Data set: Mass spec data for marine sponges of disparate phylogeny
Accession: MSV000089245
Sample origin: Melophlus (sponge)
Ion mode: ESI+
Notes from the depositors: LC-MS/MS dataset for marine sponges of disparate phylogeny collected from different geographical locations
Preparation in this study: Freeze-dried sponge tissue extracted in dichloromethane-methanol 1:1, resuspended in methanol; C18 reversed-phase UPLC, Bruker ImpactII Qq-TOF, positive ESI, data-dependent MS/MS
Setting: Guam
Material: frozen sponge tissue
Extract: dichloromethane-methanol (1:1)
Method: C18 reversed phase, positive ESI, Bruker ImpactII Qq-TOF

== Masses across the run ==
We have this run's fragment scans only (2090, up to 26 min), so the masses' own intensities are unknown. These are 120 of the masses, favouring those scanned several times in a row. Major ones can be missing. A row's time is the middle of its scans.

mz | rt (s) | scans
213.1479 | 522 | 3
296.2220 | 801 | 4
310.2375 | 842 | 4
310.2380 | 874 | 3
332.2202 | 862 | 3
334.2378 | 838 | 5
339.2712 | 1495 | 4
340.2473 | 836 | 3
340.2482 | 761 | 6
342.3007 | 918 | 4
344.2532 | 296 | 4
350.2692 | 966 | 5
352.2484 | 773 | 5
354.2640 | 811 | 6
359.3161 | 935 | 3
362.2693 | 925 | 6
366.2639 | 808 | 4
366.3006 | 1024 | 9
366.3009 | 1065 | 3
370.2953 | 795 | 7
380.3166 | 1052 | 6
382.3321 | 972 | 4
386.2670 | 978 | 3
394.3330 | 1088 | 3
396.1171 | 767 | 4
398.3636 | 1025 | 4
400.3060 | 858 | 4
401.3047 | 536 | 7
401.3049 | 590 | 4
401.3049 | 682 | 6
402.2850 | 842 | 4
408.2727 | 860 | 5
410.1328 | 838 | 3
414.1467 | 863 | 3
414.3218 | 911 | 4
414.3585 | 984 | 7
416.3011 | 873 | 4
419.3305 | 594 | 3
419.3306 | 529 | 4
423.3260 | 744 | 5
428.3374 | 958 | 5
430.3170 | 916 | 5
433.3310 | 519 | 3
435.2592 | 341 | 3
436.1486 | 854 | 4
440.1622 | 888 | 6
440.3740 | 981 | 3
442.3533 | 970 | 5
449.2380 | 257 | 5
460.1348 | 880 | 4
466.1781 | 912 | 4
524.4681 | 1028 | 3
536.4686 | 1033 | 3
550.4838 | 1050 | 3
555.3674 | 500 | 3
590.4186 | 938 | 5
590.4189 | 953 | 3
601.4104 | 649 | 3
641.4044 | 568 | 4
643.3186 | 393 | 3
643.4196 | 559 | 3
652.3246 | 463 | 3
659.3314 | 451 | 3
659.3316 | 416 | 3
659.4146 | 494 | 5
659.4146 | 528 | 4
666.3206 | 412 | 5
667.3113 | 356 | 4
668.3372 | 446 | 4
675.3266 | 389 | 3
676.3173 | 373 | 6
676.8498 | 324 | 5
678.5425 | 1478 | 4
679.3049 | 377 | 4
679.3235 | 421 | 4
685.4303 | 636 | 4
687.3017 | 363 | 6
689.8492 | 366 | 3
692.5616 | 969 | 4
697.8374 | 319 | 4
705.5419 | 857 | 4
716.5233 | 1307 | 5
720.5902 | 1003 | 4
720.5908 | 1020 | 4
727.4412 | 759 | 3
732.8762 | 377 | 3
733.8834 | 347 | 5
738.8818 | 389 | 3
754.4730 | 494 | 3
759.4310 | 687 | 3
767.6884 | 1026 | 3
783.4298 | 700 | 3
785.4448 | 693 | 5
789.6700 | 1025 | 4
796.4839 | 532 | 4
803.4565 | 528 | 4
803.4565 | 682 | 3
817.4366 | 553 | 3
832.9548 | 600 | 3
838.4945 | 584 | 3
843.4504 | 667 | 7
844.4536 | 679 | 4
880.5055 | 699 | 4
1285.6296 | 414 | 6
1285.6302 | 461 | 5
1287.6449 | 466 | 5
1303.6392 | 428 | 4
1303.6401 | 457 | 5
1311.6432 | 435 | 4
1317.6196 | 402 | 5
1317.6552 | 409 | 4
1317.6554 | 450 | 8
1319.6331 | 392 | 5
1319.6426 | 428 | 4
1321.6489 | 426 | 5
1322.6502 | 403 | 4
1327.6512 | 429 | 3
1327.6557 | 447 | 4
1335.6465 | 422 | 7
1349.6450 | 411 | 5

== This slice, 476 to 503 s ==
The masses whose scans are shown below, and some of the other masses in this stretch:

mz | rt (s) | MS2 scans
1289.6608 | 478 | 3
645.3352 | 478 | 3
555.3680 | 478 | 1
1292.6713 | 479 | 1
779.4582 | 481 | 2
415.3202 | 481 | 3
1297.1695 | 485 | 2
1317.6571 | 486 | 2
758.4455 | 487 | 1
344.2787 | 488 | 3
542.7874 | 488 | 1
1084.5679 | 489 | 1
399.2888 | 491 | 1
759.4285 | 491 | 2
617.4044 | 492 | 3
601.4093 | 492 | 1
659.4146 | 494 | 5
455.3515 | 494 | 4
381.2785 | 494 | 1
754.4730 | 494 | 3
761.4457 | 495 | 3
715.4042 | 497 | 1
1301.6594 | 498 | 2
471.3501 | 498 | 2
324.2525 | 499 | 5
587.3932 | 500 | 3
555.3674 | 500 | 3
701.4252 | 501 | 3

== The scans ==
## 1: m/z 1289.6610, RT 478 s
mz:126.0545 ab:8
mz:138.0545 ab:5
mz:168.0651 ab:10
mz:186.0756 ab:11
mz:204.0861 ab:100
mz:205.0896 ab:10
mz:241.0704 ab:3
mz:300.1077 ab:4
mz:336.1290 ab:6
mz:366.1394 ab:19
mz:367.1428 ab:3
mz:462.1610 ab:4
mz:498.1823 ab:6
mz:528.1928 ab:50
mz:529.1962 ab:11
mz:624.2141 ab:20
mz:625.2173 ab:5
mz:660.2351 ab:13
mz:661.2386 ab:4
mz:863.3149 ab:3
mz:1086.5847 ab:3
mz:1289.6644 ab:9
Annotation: C62H100N2O26, seen as [M+H]+. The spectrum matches Sarasinoside A1, C12=C(CCC3C1(C)CCC(OC1OCC(OC4OC(CO)C(O)C(O)C4NC(C)=O)C(O)C1OC1OC(COC4OC(CO)C(O)C(O)C4OC4OC(CO)C(O)C(O)C4O)C(O)C(O)C1NC(C)=O)C3(C)C)C1CCC(C(C)CC(=O)C=C(C)C)C1(C)CC2 (MSI level 2). Stereochemistry is not determined.
Peak formulas, by exact mass:
  1289.6644 = C62H101N2O26+ (precursor)
  1086.5847 = C54H88NO21+
  462.1610 = C19H28NO12+
  366.1394 = C14H24NO10+
  336.1290 = C13H22NO9+
  300.1077 = C13H18NO7+
  241.0704 = C11H13O6+
  204.0861 = C8H14NO5+
  186.0756 = C8H12NO4+
  168.0651 = C8H10NO3+
  138.0545 = C7H8NO2+

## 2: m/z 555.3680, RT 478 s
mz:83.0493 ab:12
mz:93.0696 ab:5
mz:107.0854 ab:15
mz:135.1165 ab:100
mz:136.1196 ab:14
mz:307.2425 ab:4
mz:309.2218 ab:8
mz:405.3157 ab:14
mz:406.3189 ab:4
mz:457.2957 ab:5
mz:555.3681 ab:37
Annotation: Ion formula probably C34H51O6+. (p = 0.65).
Peak formulas, by exact mass:
  555.3681 = C34H51O6+ (precursor)
  457.2957 = C28H41O5+ (C6H10O lost)
  405.3157 = C29H41O+
  309.2218 = C22H29O+
  307.2425 = C23H31+
  135.1165 = C10H15+
  107.0854 = C8H11+
  93.0696 = C7H9+
  83.0493 = C5H7O+

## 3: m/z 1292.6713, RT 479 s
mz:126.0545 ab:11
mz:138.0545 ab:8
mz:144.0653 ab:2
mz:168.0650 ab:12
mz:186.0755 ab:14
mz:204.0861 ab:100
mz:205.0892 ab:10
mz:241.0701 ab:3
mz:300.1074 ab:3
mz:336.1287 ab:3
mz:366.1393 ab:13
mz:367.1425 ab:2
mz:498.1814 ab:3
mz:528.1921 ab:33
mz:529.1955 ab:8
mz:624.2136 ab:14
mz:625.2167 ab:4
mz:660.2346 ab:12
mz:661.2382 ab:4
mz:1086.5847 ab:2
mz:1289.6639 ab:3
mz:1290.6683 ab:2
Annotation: Ion C61H102N3O26+, likely [M+NH4]+ of C61H98N2O26; structure open. (p = 0.76).
Peak formulas, by exact mass:
  366.1393 = C14H24NO10+
  204.0861 = C8H14NO5+
  186.0755 = C8H12NO4+
  168.0650 = C8H10NO3+
  138.0545 = C7H8NO2+

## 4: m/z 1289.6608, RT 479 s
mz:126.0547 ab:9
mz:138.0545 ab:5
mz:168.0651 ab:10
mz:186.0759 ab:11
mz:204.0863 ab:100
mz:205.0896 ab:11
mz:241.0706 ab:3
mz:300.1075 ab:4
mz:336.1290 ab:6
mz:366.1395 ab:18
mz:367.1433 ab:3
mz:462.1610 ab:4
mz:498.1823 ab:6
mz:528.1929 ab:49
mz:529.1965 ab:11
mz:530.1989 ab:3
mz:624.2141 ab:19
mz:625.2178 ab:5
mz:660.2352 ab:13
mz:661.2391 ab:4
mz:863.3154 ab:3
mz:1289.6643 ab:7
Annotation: Level 2: Sarasinoside A1 | C62H100N2O26 | [M+H]+ | CC(=O)NC1C(OC2COC(OC3CCC4(C)C5=C(CCC4C3(C)C)C3CCC(C(C)CC(=O)C=C(C)C)C3(C)CC5)C(OC3OC(COC4OC(CO)C(O)C(O)C4OC4OC(CO)C(O)C(O)C4O)C(O)C(O)C3NC(C)=O)C2O)OC(CO)C(O)C1O No standard was run, so an isomer is possible.
Peak formulas, by exact mass:
  1289.6643 = C62H101N2O26+ (precursor)
  462.1610 = C19H28NO12+
  366.1395 = C14H24NO10+
  336.1290 = C13H22NO9+
  300.1075 = C13H18NO7+
  241.0706 = C11H13O6+
  204.0863 = C8H14NO5+
  186.0759 = C8H12NO4+
  168.0651 = C8H10NO3+
  138.0545 = C7H8NO2+

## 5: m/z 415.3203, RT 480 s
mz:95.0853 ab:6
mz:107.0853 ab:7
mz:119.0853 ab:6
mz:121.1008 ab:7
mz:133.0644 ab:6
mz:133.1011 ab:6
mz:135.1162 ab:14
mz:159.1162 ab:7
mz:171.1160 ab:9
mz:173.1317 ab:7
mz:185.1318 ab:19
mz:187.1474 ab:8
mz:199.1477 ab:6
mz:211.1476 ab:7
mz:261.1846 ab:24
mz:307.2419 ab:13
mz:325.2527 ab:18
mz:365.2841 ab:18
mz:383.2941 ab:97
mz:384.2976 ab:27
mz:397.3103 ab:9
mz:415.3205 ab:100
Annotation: The ion is C27H43O3+. (p = 1.00).
Peak formulas, by exact mass:
  415.3205 = C27H43O3+ (precursor)
  397.3103 = C27H41O2+ (H2O lost)
  383.2941 = C26H39O2+ (CH4O lost)
  365.2841 = C26H37O+
  325.2527 = C23H33O+ (C4H10O2 lost)
  261.1846 = C17H25O2+
  211.1476 = C16H19+
  199.1477 = C15H19+
  187.1474 = C14H19+
  185.1318 = C14H17+
  173.1317 = C13H17+
  171.1160 = C13H15+
  159.1162 = C12H15+
  135.1162 = C10H15+
  133.1011 = C10H13+
  133.0644 = C9H9O+
  121.1008 = C9H13+
  119.0853 = C9H11+
  107.0853 = C8H11+
  95.0853 = C7H11+

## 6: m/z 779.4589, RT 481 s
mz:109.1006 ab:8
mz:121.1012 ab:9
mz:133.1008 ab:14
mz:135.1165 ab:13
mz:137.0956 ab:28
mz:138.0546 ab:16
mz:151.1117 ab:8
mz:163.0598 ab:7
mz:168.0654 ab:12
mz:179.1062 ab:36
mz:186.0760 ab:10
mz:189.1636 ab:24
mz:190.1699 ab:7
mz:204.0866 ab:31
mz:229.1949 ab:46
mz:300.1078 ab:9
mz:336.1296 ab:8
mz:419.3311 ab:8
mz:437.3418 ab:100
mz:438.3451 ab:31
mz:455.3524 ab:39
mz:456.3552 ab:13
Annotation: Ion formula probably C42H67O13+. (p = 0.65).
Peak formulas, by exact mass:
  455.3524 = C30H47O3+
  437.3418 = C30H45O2+
  419.3311 = C30H43O+
  229.1949 = C17H25+
  189.1636 = C14H21+
  179.1062 = C11H15O2+
  163.0598 = C6H11O5+
  151.1117 = C10H15O+
  137.0956 = C9H13O+
  135.1165 = C10H15+
  133.1008 = C10H13+
  121.1012 = C9H13+
  109.1006 = C8H13+

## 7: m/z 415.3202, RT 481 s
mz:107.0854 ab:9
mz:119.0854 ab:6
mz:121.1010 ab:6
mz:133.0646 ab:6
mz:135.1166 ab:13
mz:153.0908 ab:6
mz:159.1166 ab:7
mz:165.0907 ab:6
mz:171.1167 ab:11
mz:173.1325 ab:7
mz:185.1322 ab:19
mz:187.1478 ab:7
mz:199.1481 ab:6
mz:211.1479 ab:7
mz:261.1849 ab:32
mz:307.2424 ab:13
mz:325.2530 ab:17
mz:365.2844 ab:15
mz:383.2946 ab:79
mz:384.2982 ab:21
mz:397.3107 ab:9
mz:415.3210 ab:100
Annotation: The ion is C27H43O3+. (p = 1.00).
Peak formulas, by exact mass:
  415.3210 = C27H43O3+ (precursor)
  397.3107 = C27H41O2+ (H2O lost)
  383.2946 = C26H39O2+ (CH4O lost)
  365.2844 = C26H37O+
  325.2530 = C23H33O+ (C4H10O2 lost)
  261.1849 = C17H25O2+
  211.1479 = C16H19+
  199.1481 = C15H19+
  187.1478 = C14H19+
  185.1322 = C14H17+
  173.1325 = C13H17+
  171.1167 = C13H15+
  165.0907 = C10H13O2+
  159.1166 = C12H15+
  153.0908 = C9H13O2+
  135.1166 = C10H15+
  133.0646 = C9H9O+
  121.1010 = C9H13+
  119.0854 = C9H11+
  107.0854 = C8H11+

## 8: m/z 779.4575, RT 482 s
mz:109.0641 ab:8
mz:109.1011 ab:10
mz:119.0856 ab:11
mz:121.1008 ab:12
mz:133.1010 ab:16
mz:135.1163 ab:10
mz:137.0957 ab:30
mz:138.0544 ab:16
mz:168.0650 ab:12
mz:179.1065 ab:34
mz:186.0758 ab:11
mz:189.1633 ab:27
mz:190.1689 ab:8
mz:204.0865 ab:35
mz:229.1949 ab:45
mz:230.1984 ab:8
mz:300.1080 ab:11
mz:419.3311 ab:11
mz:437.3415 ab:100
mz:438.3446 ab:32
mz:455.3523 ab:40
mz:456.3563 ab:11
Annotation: Ion formula probably C42H67O13+. (p = 0.65).
Peak formulas, by exact mass:
  455.3523 = C30H47O3+
  437.3415 = C30H45O2+
  419.3311 = C30H43O+
  229.1949 = C17H25+
  189.1633 = C14H21+
  179.1065 = C11H15O2+
  137.0957 = C9H13O+
  135.1163 = C10H15+
  133.1010 = C10H13+
  121.1008 = C9H13+
  119.0856 = C9H11+
  109.1011 = C8H13+
  109.0641 = C7H9O+

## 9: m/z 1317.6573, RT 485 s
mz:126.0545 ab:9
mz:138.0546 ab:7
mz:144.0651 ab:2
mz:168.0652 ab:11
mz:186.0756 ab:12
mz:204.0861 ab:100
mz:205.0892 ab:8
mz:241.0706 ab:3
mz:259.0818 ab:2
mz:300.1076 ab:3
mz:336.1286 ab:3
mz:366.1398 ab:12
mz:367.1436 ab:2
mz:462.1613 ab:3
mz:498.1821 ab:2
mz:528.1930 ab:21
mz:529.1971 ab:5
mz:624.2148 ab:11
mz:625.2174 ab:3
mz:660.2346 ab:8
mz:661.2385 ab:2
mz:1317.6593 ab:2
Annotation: Likely Sarasinoside H2/I2, COC1CC(C(C)CC(=O)C=C(C)C)C2(C)CCC3(O)C(=C12)CCC1C(C)(C)C(OC2OCC(OC4OC(CO)C(O)C(O)C4NC(C)=O)C(O)C2OC2OC(COC4OC(CO)C(O)C(O)C4OC4OC(CO)C(O)C(O)C4O)C(O)C(O)C2NC(C)=O)CCC13C or a close isomer (C63H102N2O28, [M+H-H2O]+). (p = 0.78).
Structure candidates for C63H102N2O28 [M+H-H2O]+, most likely first:
  Sarasinoside H2/I2, COC1CC(C(C)CC(=O)C=C(C)C)C2(C)CCC3(O)C(=C12)CCC1C(C)(C)C(OC2OCC(OC4OC(CO)C(O)C(O)C4NC(C)=O)C(O)C2OC2OC(COC4OC(CO)C(O)C(O)C4OC4OC(CO)C(O)C(O)C4O)C(O)C(O)C2NC(C)=O)CCC13C (0.11)
  none of these (0.89)
Peak formulas, by exact mass:
  1317.6593 = C63H101N2O27+ (precursor)
  366.1398 = C14H24NO10+
  204.0861 = C8H14NO5+
  186.0756 = C8H12NO4+
  168.0652 = C8H10NO3+
  138.0546 = C7H8NO2+

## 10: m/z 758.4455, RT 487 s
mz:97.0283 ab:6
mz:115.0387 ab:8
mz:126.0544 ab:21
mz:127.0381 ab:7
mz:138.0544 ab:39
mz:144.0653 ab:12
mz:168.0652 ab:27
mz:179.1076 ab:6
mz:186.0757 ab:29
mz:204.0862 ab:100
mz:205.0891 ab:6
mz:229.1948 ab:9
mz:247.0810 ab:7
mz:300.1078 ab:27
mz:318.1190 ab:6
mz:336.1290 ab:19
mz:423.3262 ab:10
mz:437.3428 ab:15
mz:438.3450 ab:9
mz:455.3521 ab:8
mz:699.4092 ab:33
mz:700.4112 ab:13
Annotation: By mass alone: 144.0653 C6H10NO3+. Tentative formulas, best first: C42H64NO11+, score 0.13. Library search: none.

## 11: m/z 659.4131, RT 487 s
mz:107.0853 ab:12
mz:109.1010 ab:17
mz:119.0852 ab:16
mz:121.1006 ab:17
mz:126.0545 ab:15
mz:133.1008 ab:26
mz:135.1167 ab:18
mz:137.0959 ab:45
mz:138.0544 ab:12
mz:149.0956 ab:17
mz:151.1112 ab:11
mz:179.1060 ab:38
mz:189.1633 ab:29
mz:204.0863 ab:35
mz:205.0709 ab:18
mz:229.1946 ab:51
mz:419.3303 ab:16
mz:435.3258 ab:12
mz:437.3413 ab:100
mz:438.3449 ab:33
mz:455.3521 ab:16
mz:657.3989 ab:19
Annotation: Ion C38H59O9+, likely [M+H]+ of C38H58O9; structure open. (p = 0.83).
Peak formulas, by exact mass:
  455.3521 = C30H47O3+
  437.3413 = C30H45O2+
  435.3258 = C30H43O2+
  419.3303 = C30H43O+
  229.1946 = C17H25+
  205.0709 = C8H13O6+
  189.1633 = C14H21+
  179.1060 = C11H15O2+
  151.1112 = C10H15O+
  149.0956 = C10H13O+
  137.0959 = C9H13O+
  135.1167 = C10H15+
  133.1008 = C10H13+
  121.1006 = C9H13+
  119.0852 = C9H11+
  109.1010 = C8H13+
  107.0853 = C8H11+

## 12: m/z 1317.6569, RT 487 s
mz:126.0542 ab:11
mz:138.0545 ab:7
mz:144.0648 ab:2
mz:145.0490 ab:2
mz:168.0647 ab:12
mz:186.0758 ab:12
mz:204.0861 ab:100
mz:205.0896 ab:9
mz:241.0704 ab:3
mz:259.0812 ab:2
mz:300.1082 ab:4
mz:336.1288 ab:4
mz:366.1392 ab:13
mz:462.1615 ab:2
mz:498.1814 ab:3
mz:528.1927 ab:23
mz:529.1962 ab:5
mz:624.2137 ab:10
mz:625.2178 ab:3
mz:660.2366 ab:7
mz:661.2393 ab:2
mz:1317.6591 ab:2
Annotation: Likely Sarasinoside H2/I2, COC1CC(C(C)CC(=O)C=C(C)C)C2(C)CCC3(O)C(=C12)CCC1C(C)(C)C(OC2OCC(OC4OC(CO)C(O)C(O)C4NC(C)=O)C(O)C2OC2OC(COC4OC(CO)C(O)C(O)C4OC4OC(CO)C(O)C(O)C4O)C(O)C(O)C2NC(C)=O)CCC13C or a close isomer (C63H102N2O28, [M+H-H2O]+). (p = 0.78). Class: Steroids and steroid derivatives.
Structure candidates for C63H102N2O28 [M+H-H2O]+, most likely first:
  Sarasinoside H2/I2, COC1CC(C(C)CC(=O)C=C(C)C)C2(C)CCC3(O)C(=C12)CCC1C(C)(C)C(OC2OCC(OC4OC(CO)C(O)C(O)C4NC(C)=O)C(O)C2OC2OC(COC4OC(CO)C(O)C(O)C4OC4OC(CO)C(O)C(O)C4O)C(O)C(O)C2NC(C)=O)CCC13C (0.11)
  none of these (0.89)
Peak formulas, by exact mass:
  1317.6591 = C63H101N2O27+ (precursor)
  366.1392 = C14H24NO10+
  336.1288 = C13H22NO9+
  204.0861 = C8H14NO5+
  186.0758 = C8H12NO4+
  168.0647 = C8H10NO3+
  138.0545 = C7H8NO2+

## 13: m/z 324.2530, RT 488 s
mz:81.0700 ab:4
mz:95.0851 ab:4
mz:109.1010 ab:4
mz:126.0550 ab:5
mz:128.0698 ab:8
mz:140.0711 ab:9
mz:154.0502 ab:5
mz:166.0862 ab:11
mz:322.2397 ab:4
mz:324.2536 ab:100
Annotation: Ion C19H34NO3+, likely [M+H]+ of C19H33NO3; structure open. (p = 0.99).
Structure candidates for C19H33NO3 [M+H]+, most likely first:
  Melophlin O, CCC(C)CCCCCCCCC(O)=C1C(=O)C(C)N(C)C1=O (0.15)
  Melophlin N, CC(C)CCCCCCCCCC(O)=C1C(=O)C(C)N(C)C1=O (0.12)
  Melophlin C, CCCCCCCC(C)CCCC(O)=C1C(=O)C(C)N(C)C1=O (0.09)
  melophlin B, CCCCCCCCC(C)CCC(O)=C1C(=O)C(C)N(C)C1=O (0.06)
  none of these (0.58)
Peak formulas, by exact mass:
  324.2536 = C19H34NO3+ (precursor)
  166.0862 = C9H12NO2+
  154.0502 = C7H8NO3+
  140.0711 = C7H10NO2+
  128.0698 = C6H10NO2+
  109.1010 = C8H13+
  95.0851 = C7H11+
  81.0700 = C6H9+

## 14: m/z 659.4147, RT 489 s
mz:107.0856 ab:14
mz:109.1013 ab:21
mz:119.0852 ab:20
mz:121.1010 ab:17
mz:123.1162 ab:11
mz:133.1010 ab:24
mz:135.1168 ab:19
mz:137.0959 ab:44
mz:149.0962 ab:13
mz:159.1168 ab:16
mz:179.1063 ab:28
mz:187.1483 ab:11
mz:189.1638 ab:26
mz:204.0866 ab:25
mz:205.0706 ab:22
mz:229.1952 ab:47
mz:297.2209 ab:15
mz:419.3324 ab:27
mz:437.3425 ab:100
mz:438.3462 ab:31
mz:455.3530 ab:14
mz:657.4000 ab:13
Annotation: Ion C38H59O9+, likely [M+H]+ of C38H58O9; structure open. (p = 0.84).
Peak formulas, by exact mass:
  455.3530 = C30H47O3+
  297.2209 = C21H29O+
  229.1952 = C17H25+
  205.0706 = C8H13O6+
  189.1638 = C14H21+
  187.1483 = C14H19+
  179.1063 = C11H15O2+
  159.1168 = C12H15+
  149.0962 = C10H13O+
  137.0959 = C9H13O+
  135.1168 = C10H15+
  133.1010 = C10H13+
  123.1162 = C9H15+
  121.1010 = C9H13+
  119.0852 = C9H11+
  109.1013 = C8H13+
  107.0856 = C8H11+

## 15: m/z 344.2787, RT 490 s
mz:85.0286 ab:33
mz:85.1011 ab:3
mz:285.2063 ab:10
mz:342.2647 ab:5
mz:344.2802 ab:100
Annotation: The ion is C19H38NO4+. (p = 1.00).
Peak formulas, by exact mass:
  344.2802 = C19H38NO4+ (precursor)
  285.2063 = C16H29O4+ (C3H9N lost)
  85.1011 = C6H13+
  85.0286 = C4H5O2+

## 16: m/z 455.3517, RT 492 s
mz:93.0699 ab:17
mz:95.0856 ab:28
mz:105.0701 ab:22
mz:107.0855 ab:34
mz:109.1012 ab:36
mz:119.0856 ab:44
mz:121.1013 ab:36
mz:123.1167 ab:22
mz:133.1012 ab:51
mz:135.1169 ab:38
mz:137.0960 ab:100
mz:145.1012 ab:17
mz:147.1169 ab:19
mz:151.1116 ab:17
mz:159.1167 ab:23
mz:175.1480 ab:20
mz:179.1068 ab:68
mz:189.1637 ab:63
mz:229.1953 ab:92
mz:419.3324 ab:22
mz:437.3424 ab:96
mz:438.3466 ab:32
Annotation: The ion is C30H47O3+. (p = 1.00).
Peak formulas, by exact mass:
  437.3424 = C30H45O2+ (H2O lost)
  419.3324 = C30H43O+ (2 H2O lost)
  229.1953 = C17H25+
  189.1637 = C14H21+
  179.1068 = C11H15O2+
  175.1480 = C13H19+
  159.1167 = C12H15+
  151.1116 = C10H15O+
  147.1169 = C11H15+
  145.1012 = C11H13+
  137.0960 = C9H13O+
  135.1169 = C10H15+
  133.1012 = C10H13+
  123.1167 = C9H15+
  121.1013 = C9H13+
  119.0856 = C9H11+
  109.1012 = C8H13+
  107.0855 = C8H11+
  105.0701 = C8H9+
  95.0856 = C7H11+
  93.0699 = C7H9+

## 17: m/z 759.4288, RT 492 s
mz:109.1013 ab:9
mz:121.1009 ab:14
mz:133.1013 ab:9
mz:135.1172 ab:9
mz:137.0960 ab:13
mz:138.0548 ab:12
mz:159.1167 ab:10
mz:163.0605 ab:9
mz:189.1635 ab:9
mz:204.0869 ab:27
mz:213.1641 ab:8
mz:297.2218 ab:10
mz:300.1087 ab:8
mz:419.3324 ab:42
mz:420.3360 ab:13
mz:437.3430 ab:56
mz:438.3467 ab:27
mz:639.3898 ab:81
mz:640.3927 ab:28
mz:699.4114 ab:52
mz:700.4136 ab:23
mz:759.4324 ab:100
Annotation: Ion C40H64NaO12+, likely [M+Na]+ of C40H64O12; structure open. (p = 0.73).
Peak formulas, by exact mass:
  759.4324 = C40H64NaO12+ (precursor)
  297.2218 = C21H29O+
  213.1641 = C16H21+
  189.1635 = C14H21+
  163.0605 = C6H11O5+
  159.1167 = C12H15+
  137.0960 = C9H13O+
  135.1172 = C10H15+
  133.1013 = C10H13+
  121.1009 = C9H13+
  109.1013 = C8H13+

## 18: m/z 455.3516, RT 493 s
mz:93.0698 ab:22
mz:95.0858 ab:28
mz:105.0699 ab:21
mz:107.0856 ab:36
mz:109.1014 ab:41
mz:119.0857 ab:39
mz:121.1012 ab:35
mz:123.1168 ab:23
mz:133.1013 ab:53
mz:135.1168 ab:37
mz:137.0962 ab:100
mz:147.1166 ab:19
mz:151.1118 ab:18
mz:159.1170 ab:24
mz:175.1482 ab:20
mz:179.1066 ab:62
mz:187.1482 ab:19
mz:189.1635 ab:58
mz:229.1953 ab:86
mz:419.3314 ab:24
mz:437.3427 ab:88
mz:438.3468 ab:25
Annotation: The ion is C30H47O3+. (p = 1.00).
Peak formulas, by exact mass:
  437.3427 = C30H45O2+ (H2O lost)
  419.3314 = C30H43O+ (2 H2O lost)
  229.1953 = C17H25+
  189.1635 = C14H21+
  187.1482 = C14H19+
  179.1066 = C11H15O2+
  175.1482 = C13H19+
  159.1170 = C12H15+
  151.1118 = C10H15O+
  147.1166 = C11H15+
  137.0962 = C9H13O+
  135.1168 = C10H15+
  133.1013 = C10H13+
  123.1168 = C9H15+
  121.1012 = C9H13+
  119.0857 = C9H11+
  109.1014 = C8H13+
  107.0856 = C8H11+
  105.0699 = C8H9+
  95.0858 = C7H11+
  93.0698 = C7H9+

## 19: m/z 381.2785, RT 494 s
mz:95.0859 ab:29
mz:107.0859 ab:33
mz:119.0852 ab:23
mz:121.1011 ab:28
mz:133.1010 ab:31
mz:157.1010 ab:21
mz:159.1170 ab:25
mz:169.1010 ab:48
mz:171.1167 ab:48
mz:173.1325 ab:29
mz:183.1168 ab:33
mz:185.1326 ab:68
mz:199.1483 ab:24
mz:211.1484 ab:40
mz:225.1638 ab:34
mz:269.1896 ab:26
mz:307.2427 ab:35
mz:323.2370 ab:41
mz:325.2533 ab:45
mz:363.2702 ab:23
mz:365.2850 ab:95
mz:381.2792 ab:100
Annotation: Ion formula probably C26H37O2+. (p = 0.79).
Peak formulas, by exact mass:
  381.2792 = C26H37O2+ (precursor)
  363.2702 = C26H35O+ (H2O lost)
  325.2533 = C23H33O+ (C3H4O lost)
  323.2370 = C23H31O+ (C3H6O lost)
  307.2427 = C23H31+ (C3H6O2 lost)
  269.1896 = C19H25O+
  225.1638 = C17H21+
  211.1484 = C16H19+
  199.1483 = C15H19+
  185.1326 = C14H17+
  183.1168 = C14H15+
  173.1325 = C13H17+
  171.1167 = C13H15+
  169.1010 = C13H13+
  159.1170 = C12H15+
  157.1010 = C12H13+
  133.1010 = C10H13+
  121.1011 = C9H13+
  119.0852 = C9H11+
  107.0859 = C8H11+
  95.0859 = C7H11+

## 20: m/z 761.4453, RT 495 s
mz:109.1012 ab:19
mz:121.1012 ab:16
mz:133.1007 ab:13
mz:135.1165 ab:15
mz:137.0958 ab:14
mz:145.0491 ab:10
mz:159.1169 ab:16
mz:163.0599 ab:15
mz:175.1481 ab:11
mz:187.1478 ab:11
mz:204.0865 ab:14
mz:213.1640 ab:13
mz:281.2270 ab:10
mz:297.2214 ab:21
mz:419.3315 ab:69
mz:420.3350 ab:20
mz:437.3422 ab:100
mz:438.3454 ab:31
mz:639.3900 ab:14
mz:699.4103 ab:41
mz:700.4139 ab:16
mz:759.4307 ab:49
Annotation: Ion formula probably C42H65O12+. (p = 0.79).
Peak formulas, by exact mass:
  699.4103 = C40H59O10+ (C2H6O2 lost)
  639.3900 = C38H55O8+
  437.3422 = C30H45O2+
  419.3315 = C30H43O+
  297.2214 = C21H29O+
  281.2270 = C21H29+
  213.1640 = C16H21+
  187.1478 = C14H19+
  175.1481 = C13H19+
  163.0599 = C6H11O5+
  159.1169 = C12H15+
  145.0491 = C6H9O4+
  137.0958 = C9H13O+
  135.1165 = C10H15+
  133.1007 = C10H13+
  121.1012 = C9H13+
  109.1012 = C8H13+

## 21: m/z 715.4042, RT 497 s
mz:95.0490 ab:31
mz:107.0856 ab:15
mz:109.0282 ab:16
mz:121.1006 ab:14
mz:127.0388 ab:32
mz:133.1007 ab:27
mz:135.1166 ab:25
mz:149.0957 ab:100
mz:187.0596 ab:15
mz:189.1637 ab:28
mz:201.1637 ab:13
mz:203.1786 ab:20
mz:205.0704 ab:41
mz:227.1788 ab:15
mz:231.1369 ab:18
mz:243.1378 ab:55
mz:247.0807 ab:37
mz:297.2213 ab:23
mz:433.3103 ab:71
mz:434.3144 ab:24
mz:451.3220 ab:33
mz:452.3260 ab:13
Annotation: Ion formula probably C40H59O11+. (p = 0.65).
Peak formulas, by exact mass:
  433.3103 = C30H41O2+
  297.2213 = C21H29O+
  247.0807 = C10H15O7+
  243.1378 = C16H19O2+
  231.1369 = C15H19O2+
  227.1788 = C17H23+
  205.0704 = C8H13O6+
  203.1786 = C15H23+
  201.1637 = C15H21+
  189.1637 = C14H21+
  187.0596 = C8H11O5+
  149.0957 = C10H13O+
  135.1166 = C10H15+
  133.1007 = C10H13+
  127.0388 = C6H7O3+
  121.1006 = C9H13+
  109.0282 = C6H5O2+
  107.0856 = C8H11+
  95.0490 = C6H7O+

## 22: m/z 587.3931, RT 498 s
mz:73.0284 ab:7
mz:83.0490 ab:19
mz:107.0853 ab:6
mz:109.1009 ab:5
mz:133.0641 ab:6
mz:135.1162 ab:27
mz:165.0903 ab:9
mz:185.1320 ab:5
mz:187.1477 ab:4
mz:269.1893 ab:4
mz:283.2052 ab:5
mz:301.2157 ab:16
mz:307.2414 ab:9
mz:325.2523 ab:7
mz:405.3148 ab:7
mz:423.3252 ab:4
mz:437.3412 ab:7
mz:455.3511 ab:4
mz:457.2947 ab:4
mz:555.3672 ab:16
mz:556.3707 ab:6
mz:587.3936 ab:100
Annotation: Ion formula probably C35H55O7+. (p = 0.82).
Peak formulas, by exact mass:
  587.3936 = C35H55O7+ (precursor)
  555.3672 = C34H51O6+ (CH4O lost)
  457.2947 = C28H41O5+
  455.3511 = C30H47O3+
  437.3412 = C30H45O2+
  423.3252 = C29H43O2+
  405.3148 = C29H41O+
  325.2523 = C23H33O+
  307.2414 = C23H31+
  301.2157 = C20H29O2+
  283.2052 = C20H27O+
  269.1893 = C19H25O+
  187.1477 = C14H19+
  185.1320 = C14H17+
  165.0903 = C10H13O2+
  135.1162 = C10H15+
  133.0641 = C9H9O+
  109.1009 = C8H13+
  107.0853 = C8H11+
  83.0490 = C5H7O+
  73.0284 = C3H5O2+

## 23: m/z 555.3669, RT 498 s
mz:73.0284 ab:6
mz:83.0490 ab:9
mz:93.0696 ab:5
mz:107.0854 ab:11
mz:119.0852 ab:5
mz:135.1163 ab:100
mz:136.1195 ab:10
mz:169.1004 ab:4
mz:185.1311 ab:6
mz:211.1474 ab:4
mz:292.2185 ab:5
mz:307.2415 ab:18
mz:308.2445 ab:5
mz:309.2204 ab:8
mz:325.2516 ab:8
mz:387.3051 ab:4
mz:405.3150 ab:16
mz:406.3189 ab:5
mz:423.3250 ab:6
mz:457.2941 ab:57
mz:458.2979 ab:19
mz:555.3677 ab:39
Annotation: Ion formula probably C34H51O6+. (p = 0.65).
Peak formulas, by exact mass:
  555.3677 = C34H51O6+ (precursor)
  457.2941 = C28H41O5+ (C6H10O lost)
  423.3250 = C29H43O2+
  405.3150 = C29H41O+
  387.3051 = C29H39+
  325.2516 = C23H33O+
  309.2204 = C22H29O+
  307.2415 = C23H31+
  185.1311 = C14H17+
  135.1163 = C10H15+
  119.0852 = C9H11+
  107.0854 = C8H11+
  93.0696 = C7H9+
  83.0490 = C5H7O+
  73.0284 = C3H5O2+

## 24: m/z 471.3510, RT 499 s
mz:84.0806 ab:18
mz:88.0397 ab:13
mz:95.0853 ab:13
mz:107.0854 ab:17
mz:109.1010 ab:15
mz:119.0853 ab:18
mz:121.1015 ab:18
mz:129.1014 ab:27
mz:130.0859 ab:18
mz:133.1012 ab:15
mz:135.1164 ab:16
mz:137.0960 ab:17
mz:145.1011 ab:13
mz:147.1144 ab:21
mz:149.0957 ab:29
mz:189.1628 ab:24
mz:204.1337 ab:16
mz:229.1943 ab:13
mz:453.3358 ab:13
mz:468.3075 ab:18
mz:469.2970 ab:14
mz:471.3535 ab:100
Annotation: By mass alone: 145.1011 C11H13+, 133.1012 C10H13+, 121.1015 C9H13+, 109.1010 C8H13+, 107.0854 C8H11+, 88.0397 C3H6NO2+, 84.0806 C5H10N+. No formula scored well. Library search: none.

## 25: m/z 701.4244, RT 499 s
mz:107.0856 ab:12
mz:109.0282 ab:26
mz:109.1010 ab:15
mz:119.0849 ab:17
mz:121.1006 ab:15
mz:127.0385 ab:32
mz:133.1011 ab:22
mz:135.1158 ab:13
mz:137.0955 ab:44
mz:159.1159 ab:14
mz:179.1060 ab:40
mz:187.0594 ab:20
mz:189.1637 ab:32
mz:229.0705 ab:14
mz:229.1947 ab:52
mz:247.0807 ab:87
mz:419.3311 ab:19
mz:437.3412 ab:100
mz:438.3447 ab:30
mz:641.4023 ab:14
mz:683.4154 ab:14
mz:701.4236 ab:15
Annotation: Ion C40H61O10+, likely [M+H]+ of C40H60O10; structure open. (p = 0.87).
Peak formulas, by exact mass:
  701.4236 = C40H61O10+ (precursor)
  683.4154 = C40H59O9+ (H2O lost)
  641.4023 = C38H57O8+ (C2H4O2 lost)
  437.3412 = C30H45O2+
  419.3311 = C30H43O+
  247.0807 = C10H15O7+
  229.1947 = C17H25+
  229.0705 = C10H13O6+
  189.1637 = C14H21+
  187.0594 = C8H11O5+
  179.1060 = C11H15O2+
  159.1159 = C12H15+
  137.0955 = C9H13O+
  135.1158 = C10H15+
  133.1011 = C10H13+
  127.0385 = C6H7O3+
  121.1006 = C9H13+
  119.0849 = C9H11+
  109.1010 = C8H13+
  109.0282 = C6H5O2+
  107.0856 = C8H11+

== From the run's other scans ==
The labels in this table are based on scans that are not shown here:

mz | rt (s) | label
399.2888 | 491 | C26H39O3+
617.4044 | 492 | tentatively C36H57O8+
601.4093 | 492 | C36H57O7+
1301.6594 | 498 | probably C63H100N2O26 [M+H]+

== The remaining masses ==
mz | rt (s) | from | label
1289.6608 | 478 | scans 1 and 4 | putatively Sarasinoside A1 or an isomer, C62H100N2O26 [M+H]+
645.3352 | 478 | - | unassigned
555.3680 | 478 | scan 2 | tentatively C34H51O6+
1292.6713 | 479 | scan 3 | probably C61H98N2O26 [M+NH4]+
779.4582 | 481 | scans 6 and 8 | tentatively C42H67O13+
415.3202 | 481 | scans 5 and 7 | C27H43O3+
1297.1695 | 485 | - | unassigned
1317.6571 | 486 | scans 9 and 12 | likely Sarasinoside H2/I2 or an isomer, C63H102N2O28 [M+H-H2O]+
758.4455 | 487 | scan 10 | unassigned
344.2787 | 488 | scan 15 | C19H38NO4+
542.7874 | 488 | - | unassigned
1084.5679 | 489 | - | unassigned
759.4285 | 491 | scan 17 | probably C40H64O12 [M+Na]+
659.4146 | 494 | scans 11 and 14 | probably C38H58O9 [M+H]+
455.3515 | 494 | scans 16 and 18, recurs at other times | C30H47O3+ (perhaps background, or a peak's tail)
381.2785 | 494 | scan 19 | tentatively C26H37O2+
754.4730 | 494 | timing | probably [M+NH4]+ of the molecule that gives 759.4285 (C40H64O12)
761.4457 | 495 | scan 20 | tentatively C42H65O12+
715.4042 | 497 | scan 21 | tentatively C40H59O11+
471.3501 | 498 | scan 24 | unassigned
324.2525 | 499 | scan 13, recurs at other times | probably C19H33NO3 [M+H]+ (perhaps background, or a peak's tail)
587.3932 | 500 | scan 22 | tentatively C35H55O7+
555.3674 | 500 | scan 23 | tentatively C34H51O6+
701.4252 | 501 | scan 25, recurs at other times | probably C40H60O10 [M+H]+ (perhaps background, or a peak's tail)

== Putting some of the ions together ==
- At 491 s, 2 masses probably come from one molecule, C40H64O12: 759.4285 [M+Na]+ and 754.4730 [M+NH4]+.